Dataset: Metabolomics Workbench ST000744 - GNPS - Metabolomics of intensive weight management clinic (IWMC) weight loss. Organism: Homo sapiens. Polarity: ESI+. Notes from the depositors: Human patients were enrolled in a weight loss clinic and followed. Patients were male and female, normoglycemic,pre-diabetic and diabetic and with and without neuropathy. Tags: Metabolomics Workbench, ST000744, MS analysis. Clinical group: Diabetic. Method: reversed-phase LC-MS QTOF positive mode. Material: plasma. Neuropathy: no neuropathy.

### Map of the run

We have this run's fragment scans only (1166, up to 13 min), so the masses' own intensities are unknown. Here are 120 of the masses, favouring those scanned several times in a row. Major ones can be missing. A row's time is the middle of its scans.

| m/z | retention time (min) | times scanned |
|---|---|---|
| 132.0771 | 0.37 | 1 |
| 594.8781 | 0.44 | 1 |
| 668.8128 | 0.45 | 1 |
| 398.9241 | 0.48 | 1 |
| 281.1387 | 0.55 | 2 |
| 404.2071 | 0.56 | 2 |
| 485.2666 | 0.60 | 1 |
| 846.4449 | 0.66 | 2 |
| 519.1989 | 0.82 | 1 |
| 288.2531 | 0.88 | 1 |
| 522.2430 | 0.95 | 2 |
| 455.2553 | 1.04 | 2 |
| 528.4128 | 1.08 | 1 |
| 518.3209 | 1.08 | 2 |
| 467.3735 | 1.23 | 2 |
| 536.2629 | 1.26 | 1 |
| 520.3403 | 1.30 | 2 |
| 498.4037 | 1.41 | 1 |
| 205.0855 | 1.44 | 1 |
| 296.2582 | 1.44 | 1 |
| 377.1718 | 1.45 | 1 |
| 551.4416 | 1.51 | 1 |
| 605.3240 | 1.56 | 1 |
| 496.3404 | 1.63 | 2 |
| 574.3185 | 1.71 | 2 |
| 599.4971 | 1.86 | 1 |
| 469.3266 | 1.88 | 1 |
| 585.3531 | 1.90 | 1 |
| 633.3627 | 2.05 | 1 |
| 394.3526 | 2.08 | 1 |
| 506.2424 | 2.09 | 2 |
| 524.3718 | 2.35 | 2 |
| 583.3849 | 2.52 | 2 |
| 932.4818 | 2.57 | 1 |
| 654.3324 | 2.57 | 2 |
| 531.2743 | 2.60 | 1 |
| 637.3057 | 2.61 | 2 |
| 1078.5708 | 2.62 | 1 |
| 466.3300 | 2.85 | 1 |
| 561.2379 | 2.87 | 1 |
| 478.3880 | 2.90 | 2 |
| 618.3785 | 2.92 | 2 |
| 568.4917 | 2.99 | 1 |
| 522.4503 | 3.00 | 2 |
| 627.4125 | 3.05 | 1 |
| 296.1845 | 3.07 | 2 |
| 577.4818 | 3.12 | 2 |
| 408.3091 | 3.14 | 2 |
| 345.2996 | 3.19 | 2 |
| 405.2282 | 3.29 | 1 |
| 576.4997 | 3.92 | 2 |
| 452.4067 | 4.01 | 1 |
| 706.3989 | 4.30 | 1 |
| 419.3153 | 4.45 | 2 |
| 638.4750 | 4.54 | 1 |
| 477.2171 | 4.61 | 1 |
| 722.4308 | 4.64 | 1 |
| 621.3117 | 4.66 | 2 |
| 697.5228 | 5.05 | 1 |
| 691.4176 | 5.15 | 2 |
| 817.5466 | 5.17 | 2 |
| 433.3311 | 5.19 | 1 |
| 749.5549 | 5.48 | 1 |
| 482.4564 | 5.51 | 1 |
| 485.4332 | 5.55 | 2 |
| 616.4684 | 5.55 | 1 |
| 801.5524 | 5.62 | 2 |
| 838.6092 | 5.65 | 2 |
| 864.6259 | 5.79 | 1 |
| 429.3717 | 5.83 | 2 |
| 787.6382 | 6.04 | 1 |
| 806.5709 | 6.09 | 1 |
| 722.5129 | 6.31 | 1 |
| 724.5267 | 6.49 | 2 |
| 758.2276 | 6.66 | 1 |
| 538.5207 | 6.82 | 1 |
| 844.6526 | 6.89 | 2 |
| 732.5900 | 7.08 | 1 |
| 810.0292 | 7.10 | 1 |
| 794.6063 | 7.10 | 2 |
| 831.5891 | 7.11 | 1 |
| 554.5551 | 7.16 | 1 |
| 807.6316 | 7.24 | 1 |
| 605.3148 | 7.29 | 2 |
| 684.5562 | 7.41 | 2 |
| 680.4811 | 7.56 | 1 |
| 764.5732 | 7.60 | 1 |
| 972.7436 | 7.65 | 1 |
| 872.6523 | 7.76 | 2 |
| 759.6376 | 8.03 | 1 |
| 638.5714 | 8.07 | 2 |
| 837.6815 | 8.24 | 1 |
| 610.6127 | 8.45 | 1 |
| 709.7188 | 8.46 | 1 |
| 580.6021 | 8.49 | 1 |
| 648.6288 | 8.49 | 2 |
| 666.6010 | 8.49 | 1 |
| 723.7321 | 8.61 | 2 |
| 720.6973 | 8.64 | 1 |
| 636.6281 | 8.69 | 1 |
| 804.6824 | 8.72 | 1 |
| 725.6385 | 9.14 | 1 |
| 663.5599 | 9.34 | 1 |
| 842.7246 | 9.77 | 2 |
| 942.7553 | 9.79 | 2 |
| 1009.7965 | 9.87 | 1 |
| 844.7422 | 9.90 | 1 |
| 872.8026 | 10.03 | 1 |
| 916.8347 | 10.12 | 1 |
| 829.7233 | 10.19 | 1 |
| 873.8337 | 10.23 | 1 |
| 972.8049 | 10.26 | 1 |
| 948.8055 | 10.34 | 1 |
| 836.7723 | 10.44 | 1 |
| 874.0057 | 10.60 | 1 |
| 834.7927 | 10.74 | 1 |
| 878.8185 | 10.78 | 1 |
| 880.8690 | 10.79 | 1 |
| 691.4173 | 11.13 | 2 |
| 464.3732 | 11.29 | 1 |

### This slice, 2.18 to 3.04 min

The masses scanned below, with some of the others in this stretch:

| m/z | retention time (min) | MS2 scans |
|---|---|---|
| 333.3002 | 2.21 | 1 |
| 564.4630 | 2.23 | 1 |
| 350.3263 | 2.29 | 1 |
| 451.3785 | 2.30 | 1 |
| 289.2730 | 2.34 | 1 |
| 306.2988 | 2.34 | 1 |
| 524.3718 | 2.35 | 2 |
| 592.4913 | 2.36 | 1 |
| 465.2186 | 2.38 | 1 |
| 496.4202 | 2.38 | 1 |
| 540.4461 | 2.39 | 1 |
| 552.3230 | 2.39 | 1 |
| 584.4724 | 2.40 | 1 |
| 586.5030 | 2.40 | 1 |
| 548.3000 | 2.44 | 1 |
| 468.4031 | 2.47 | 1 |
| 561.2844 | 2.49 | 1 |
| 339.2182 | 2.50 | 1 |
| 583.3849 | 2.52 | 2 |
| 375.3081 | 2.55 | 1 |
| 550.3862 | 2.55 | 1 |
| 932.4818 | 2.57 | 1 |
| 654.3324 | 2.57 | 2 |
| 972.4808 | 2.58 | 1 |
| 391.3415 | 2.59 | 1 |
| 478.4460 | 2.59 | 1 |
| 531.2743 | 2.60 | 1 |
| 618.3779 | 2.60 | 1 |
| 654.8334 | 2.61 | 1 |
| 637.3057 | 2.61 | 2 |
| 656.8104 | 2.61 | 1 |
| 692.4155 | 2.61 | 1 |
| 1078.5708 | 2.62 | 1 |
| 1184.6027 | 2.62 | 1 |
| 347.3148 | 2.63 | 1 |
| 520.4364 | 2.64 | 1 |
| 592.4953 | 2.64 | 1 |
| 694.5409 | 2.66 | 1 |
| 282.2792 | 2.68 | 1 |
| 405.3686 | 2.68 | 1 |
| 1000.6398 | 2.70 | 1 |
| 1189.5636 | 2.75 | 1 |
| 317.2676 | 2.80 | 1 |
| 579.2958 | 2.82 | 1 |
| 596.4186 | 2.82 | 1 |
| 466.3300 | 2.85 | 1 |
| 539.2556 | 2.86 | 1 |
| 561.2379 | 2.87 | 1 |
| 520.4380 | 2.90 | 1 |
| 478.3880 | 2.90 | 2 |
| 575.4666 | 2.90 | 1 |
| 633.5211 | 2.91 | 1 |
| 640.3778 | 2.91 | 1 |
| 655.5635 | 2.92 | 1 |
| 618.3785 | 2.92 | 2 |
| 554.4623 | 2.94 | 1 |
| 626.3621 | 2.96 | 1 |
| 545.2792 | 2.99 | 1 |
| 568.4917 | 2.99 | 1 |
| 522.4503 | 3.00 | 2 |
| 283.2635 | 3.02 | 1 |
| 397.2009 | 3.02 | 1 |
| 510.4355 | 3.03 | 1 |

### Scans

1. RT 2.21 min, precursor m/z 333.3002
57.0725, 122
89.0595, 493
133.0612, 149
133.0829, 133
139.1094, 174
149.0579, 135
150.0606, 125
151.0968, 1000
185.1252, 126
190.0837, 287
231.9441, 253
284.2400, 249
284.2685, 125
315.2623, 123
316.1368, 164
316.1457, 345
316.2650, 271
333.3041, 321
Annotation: Tentatively 2-[2-(2-tridecoxyethoxy)ethoxy]ethanol, CCCCCCCCCCCCCOCCOCCOCCO or a related isomer (C19H40O4, [M+H]+).

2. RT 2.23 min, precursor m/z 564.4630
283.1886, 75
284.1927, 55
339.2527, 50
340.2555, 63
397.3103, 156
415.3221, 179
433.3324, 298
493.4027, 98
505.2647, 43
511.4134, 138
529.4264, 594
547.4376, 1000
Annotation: Neutral losses: NH3 to 547.4376, H2O + NH3 to 529.4264.

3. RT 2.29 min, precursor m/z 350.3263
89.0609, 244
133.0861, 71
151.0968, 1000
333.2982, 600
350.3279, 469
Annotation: Elutes with scan 1, and together they fit one molecule, C19H40O4, as [M+H]+ there and [M+NH4]+ here. Tentatively 2-[2-(2-tridecoxyethoxy)ethoxy]ethanol, CCCCCCCCCCCCCOCCOCCOCCO or a related isomer (C19H40O4, [M+NH4]+). Class: Organooxygen compounds.
Peak formulas, by exact mass: 350.3279 = C19H44NO4+ precursor; 333.2982 = C19H41O4+ loss of NH3; 151.0968 = C6H15O4+ loss of C13H29N

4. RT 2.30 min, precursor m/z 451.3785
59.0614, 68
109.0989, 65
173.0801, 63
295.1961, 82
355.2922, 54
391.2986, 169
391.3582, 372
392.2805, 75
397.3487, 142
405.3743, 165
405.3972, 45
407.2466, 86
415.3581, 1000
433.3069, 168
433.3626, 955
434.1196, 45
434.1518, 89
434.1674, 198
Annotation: Likely formula C28H50O4 ([M+H]+, ion C28H51O4+).
Peak formulas, by exact mass: 415.3581 = C28H47O2+ loss of 2 H2O; 405.3743 = C27H49O2+ loss of CH2O2; 397.3487 = C28H45O+ loss of 3 H2O; 391.3582 = C26H47O2+ loss of C2H4O2; 173.0801 = C8H13O4+
Structure candidates for C28H50O4 [M+H]+, most likely first: CC(C)C(C)CCC(C)C1CCC2C3C(O)C(O)C4(O)CC(O)CCC4(C)C3CCC12C 0.13; CC(C)(CO)CCCC1CCCC(CCC2CCCC(CCCC(C)(C)CO)C2=O)C1=O 0.04; not listed 0.83

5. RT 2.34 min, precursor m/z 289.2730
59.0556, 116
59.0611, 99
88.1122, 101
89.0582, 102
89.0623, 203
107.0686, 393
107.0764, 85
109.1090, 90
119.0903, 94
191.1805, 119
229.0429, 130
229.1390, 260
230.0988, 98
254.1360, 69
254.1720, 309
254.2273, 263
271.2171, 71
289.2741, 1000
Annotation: Ion formula probably C17H37O3+. This scan alone may not settle the call.

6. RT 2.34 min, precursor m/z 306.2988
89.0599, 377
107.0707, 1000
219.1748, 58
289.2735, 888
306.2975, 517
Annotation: By mass alone: 107.0707 C4H11O3+, 89.0599 C4H9O2+.

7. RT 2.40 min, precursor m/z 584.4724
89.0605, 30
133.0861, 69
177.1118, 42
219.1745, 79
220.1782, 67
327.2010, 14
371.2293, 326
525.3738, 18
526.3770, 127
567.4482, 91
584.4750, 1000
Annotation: Tentatively CCCCCCCCCCCCCCOCCOCCOCCOCCOCCOCCOCCOCCO or a related isomer (C30H62O9, [M+NH4]+). Class: Organooxygen compounds.
Peak formulas, by exact mass: 584.4750 = C30H66NO9+ precursor; 567.4482 = C30H63O9+ loss of NH3; 371.2293 = C16H35O9+; 327.2010 = C14H31O8+; 219.1745 = C15H23O+; 177.1118 = C8H17O4+; 133.0861 = C6H13O3+; 89.0605 = C4H9O2+
Structure candidates for C30H62O9 [M+NH4]+, most likely first: CCCCCCCCCCCCCCOCCOCCOCCOCCOCCOCCOCCOCCO 0.39; CCCCCCCCCCCCC(C)OCCOCCOCCOCCOCCOCCOCCOCCO (in silico) 0.05; not listed 0.56

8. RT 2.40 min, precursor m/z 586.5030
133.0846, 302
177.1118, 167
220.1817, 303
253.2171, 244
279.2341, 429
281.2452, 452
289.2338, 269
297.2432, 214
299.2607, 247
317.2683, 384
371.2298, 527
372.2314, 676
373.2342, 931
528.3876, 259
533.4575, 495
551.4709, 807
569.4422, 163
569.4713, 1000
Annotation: Ion formula probably C34H68NO6+. This spectrum alone may not be enough to confirm it.

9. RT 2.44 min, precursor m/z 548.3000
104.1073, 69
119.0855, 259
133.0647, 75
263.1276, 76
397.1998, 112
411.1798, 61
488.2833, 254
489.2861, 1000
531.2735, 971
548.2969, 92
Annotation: Neutral losses: NH3 to 531.2735. By mass alone: 119.0855 C9H11+, 104.1073 C5H14NO+.

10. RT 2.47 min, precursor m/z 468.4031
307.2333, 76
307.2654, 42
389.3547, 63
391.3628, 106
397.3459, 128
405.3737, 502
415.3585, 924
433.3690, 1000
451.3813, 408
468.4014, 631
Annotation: Formula candidates: C28H54NO4+, score 0.40.

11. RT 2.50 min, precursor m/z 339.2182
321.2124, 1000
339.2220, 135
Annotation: Likely metal adduct ion.

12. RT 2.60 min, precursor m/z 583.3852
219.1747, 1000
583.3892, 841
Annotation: Ion formula probably C33H51N4O5+.
Peak formulas, by exact mass: 583.3892 = C33H51N4O5+ precursor; 219.1747 = C15H23O+
Structure candidates for C33H47N3O5 [M+NH4]+, most likely first: CC(C)(C)c1cc(Cn2c(=O)[nH]c(=O)n(Cc3cc(C(C)(C)C)c(O)c(C(C)(C)C)c3)c2=O)cc(C(C)(C)C)c1O 0.46; not listed 0.54

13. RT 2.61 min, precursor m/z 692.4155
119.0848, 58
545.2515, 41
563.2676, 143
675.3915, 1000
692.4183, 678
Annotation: Neutral losses: NH3 to 675.3915. By mass alone: 119.0848 C9H11+.

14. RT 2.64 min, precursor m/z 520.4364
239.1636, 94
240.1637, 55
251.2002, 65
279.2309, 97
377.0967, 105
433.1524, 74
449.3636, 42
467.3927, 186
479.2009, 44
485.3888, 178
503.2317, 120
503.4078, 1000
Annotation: Neutral losses: NH3 to 503.4078. Formula candidates: C32H58NO4+, score 0.84. If right, neutral C32H54O4, [M+NH4]+. If C32H58NO4+: fragment formulas: 503.4078 C32H55O4+, 449.3636 C28H49O4+, 279.2309 C18H31O2+, 251.2002 C16H27O2+, 239.1636 C14H23O3+.

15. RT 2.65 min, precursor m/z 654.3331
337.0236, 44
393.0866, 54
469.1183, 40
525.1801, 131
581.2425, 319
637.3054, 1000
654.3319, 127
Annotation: [M+NH4]+ of C33H50O8P2; best candidate, uncertain: CC(C)(C)c1ccc(OP2(=O)OCC3(CO2)COP(=O)(Oc2ccc(C(C)(C)C)cc2C(C)(C)C)OC3)c(C(C)(C)C)c1.
Peak formulas, by exact mass: 654.3319 = C33H54NO8P2+ precursor; 637.3054 = C33H51O8P2+ loss of NH3; 581.2425 = C29H43O8P2+ loss of C4H11N; 525.1801 = C25H35O8P2+ loss of C8H19N; 469.1183 = C21H27O8P2+ loss of C12H27N; 393.0866 = C15H23O8P2+; 337.0236 = C11H15O8P2+
Structure candidates for C33H50O8P2 [M+NH4]+, most likely first: CC(C)(C)c1ccc(OP2(=O)OCC3(CO2)COP(=O)(Oc2ccc(C(C)(C)C)cc2C(C)(C)C)OC3)c(C(C)(C)C)c1 0.63; not listed 0.37

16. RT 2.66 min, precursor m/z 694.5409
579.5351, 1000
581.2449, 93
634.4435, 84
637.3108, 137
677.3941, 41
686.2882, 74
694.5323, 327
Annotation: Ion formula C37H77NO8P+; adduct and structure open. This scan alone may not settle the call.

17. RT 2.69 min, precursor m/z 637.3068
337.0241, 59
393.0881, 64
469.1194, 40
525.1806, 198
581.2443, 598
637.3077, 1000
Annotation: Elutes with scan 15, and the two masses fit one molecule, C33H50O8P2, as [M+NH4]+ there and [M+H]+ here. The ion is then C33H51O8P2+.
Peak formulas, by exact mass: 637.3077 = C33H51O8P2+ precursor; 581.2443 = C29H43O8P2+ loss of C4H8; 525.1806 = C25H35O8P2+ loss of C8H16; 469.1194 = C21H27O8P2+ loss of C12H24; 393.0881 = C15H23O8P2+

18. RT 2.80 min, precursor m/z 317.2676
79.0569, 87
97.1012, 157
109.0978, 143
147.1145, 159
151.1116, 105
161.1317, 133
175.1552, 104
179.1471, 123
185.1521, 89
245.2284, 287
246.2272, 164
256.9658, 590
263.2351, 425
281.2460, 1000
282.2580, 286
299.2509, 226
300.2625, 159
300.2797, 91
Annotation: Tentatively 9,10-Dihydroxystearic acid, CCCCCCCCC(O)C(O)CCCCCCCC(=O)O or a related isomer (C18H36O4, [M+H]+).

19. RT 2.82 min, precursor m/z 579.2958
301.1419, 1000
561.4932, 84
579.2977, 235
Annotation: Formula candidates: C34H43O8+, score 0.09.

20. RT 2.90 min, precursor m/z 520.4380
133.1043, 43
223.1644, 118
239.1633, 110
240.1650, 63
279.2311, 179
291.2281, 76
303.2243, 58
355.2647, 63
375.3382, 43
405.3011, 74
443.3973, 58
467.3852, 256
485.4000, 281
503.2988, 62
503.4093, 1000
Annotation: Neutral losses: NH3 to 503.4093, H2O + NH3 to 485.4000. Formula candidates: C32H58NO4+, score 0.80. If right, neutral C32H54O4, [M+NH4]+. If C32H58NO4+: fragment formulas: 503.4093 C32H55O4+, 485.4000 C32H53O3+, 405.3011 C25H41O4+, 279.2311 C18H31O2+, 239.1633 C14H23O3+.

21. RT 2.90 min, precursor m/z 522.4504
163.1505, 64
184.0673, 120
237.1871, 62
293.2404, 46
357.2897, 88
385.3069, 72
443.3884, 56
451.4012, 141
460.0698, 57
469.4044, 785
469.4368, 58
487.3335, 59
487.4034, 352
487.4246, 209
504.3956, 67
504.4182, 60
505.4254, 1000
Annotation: Neutral losses: NH3 to 505.4254. Formula candidates: C32H60NO4+, score 0.53. If right, neutral C32H56O4, [M+NH4]+. If C32H60NO4+: fragments: 505.4254 C32H57O4+, 469.4044 C32H53O2+, 443.3884 C30H51O2+.

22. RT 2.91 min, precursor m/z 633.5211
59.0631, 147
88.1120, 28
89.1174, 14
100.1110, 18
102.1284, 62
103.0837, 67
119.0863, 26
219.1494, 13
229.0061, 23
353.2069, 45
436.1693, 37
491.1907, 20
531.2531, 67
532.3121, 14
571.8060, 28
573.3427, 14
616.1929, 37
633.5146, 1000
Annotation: By mass alone: 119.0863 C9H11+, 102.1284 C6H16N+, 88.1120 C5H14N+.

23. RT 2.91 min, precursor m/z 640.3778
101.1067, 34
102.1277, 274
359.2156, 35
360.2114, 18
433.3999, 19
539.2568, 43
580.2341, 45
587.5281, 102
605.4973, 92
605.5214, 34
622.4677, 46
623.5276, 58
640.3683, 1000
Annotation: By mass alone: 102.1277 C6H16N+, 101.1067 C5H13N2+.

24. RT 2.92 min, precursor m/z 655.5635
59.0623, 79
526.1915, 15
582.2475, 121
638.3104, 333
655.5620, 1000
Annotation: Ion formula C38H75N2O6+; adduct and structure open. Another ion of the same compound would help confirm this.

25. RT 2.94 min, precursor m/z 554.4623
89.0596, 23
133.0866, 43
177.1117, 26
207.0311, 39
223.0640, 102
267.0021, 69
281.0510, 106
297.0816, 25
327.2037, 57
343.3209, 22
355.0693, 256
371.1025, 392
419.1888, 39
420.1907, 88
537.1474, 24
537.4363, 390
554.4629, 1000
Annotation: Neutral losses: NH3 to 537.4363. By mass alone: 133.0866 C6H13O3+, 89.0596 C4H9O2+.

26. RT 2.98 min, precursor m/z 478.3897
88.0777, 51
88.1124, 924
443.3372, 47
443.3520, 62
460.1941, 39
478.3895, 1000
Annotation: Ion formula probably C29H52NO4+.
Peak formulas, by exact mass: 478.3895 = C29H52NO4+ precursor; 443.3520 = C29H47O3+ loss of H2O + NH3; 88.1124 = C5H14N+

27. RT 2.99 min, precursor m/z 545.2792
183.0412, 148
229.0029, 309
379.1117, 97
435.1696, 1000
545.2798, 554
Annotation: Formula candidates: C32H43NaO4P+, score 0.08.

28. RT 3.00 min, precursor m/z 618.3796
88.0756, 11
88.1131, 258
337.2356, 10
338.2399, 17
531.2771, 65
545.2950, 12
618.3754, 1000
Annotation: By mass alone: 88.1131 C5H14N+. Formula candidates: C38H52NO6+, score 0.37.

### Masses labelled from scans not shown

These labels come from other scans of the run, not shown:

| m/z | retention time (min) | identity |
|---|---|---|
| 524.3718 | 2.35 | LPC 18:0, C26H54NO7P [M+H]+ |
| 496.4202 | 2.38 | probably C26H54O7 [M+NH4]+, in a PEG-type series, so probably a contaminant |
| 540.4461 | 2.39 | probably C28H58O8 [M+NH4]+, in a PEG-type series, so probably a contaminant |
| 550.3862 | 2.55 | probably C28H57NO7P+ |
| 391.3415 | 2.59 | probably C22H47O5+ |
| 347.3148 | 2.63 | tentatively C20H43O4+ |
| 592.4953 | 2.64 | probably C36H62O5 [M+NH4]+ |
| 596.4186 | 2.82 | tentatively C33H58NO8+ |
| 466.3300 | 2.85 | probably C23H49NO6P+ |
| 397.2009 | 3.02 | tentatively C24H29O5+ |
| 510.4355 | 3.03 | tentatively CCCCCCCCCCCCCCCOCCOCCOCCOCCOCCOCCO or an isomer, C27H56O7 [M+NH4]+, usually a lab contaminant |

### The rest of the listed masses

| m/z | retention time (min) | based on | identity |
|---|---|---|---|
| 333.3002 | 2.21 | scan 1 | tentatively 2-[2-(2-tridecoxyethoxy)ethoxy]ethanol or an isomer, C19H40O4 [M+H]+, usually a lab contaminant |
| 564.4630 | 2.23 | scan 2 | unlabelled |
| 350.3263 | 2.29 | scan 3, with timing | probably [M+NH4]+ of the molecule that gives 333.3002 (tentatively 2-[2-(2-tridecoxyethoxy)ethoxy]ethanol or an isomer), usually a lab contaminant |
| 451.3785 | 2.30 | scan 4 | probably C28H50O4 [M+H]+ |
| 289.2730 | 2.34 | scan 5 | tentatively C17H37O3+ |
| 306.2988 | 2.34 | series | likely a PEG-type polymer or detergent, one of a series 44.026 Da apart in neutral mass |
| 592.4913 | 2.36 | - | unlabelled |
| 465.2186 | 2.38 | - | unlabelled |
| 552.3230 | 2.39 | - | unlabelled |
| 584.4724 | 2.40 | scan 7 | tentatively CCCCCCCCCCCCCCOCCOCCOCCOCCOCCOCCOCCOCCO or an isomer, C30H62O9 [M+NH4]+, usually a lab contaminant |
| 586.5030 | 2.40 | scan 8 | tentatively C34H68NO6+ |
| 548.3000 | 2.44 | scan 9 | unlabelled |
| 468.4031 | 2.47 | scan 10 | unlabelled |
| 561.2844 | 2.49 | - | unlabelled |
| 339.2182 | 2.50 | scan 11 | probably a metal adduct ion |
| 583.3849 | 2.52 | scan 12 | tentatively C33H51N4O5+ |
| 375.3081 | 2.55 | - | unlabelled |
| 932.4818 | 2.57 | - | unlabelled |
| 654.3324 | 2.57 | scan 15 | tentatively CC(C)(C)c1ccc(OP2(=O)OCC3(CO2)COP(=O)(Oc2ccc(C(C)(C)C)cc2C(C)(C)C)OC3)c(C(C)(C)C)c1, C33H50O8P2 [M+NH4]+, usually a lab contaminant |
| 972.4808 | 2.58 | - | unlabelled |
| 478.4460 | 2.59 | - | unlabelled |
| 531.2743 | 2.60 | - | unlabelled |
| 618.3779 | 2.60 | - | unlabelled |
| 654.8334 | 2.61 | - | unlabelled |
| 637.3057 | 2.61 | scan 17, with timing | probably [M+H]+ of the molecule that gives 654.3324 (C33H50O8P2), usually a lab contaminant |
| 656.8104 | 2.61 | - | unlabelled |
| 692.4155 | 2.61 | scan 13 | unlabelled |
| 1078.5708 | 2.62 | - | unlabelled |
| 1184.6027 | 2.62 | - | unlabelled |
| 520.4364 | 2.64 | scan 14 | unlabelled |
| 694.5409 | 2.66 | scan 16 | probably C37H77NO8P+ |
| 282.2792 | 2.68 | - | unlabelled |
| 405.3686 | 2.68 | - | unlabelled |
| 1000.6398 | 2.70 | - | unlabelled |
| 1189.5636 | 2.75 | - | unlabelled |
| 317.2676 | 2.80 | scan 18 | tentatively 9,10-Dihydroxystearic acid or an isomer, C18H36O4 [M+H]+ |
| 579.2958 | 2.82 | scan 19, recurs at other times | unlabelled (perhaps background, or a peak's tail) |
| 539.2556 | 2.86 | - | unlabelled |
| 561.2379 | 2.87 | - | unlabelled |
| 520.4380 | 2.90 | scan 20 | unlabelled |
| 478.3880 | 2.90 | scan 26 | tentatively C29H52NO4+ |
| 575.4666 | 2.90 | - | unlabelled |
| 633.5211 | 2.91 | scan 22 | unlabelled |
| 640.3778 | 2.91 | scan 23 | unlabelled |
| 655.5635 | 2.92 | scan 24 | probably C38H75N2O6+ |
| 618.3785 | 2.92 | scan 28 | unlabelled |
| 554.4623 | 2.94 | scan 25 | unlabelled |
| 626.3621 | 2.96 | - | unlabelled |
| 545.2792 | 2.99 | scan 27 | unlabelled |
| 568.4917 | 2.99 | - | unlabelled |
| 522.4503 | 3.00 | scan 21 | unlabelled |
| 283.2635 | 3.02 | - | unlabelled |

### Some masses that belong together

- At 2.21 min, 2 masses probably come from one molecule, tentatively 2-[2-(2-tridecoxyethoxy)ethoxy]ethanol or an isomer (C19H40O4), usually a lab contaminant: 333.3002 [M+H]+ and 350.3263 [M+NH4]+.
- At 2.57 min, 2 masses probably come from one molecule, tentatively CC(C)(C)c1ccc(OP2(=O)OCC3(CO2)COP(=O)(Oc2ccc(C(C)(C)C)cc2C(C)(C)C)OC3)c(C(C)(C)C)c1 (C33H50O8P2), usually a lab contaminant: 654.3324 [M+NH4]+ and 637.3057 [M+H]+.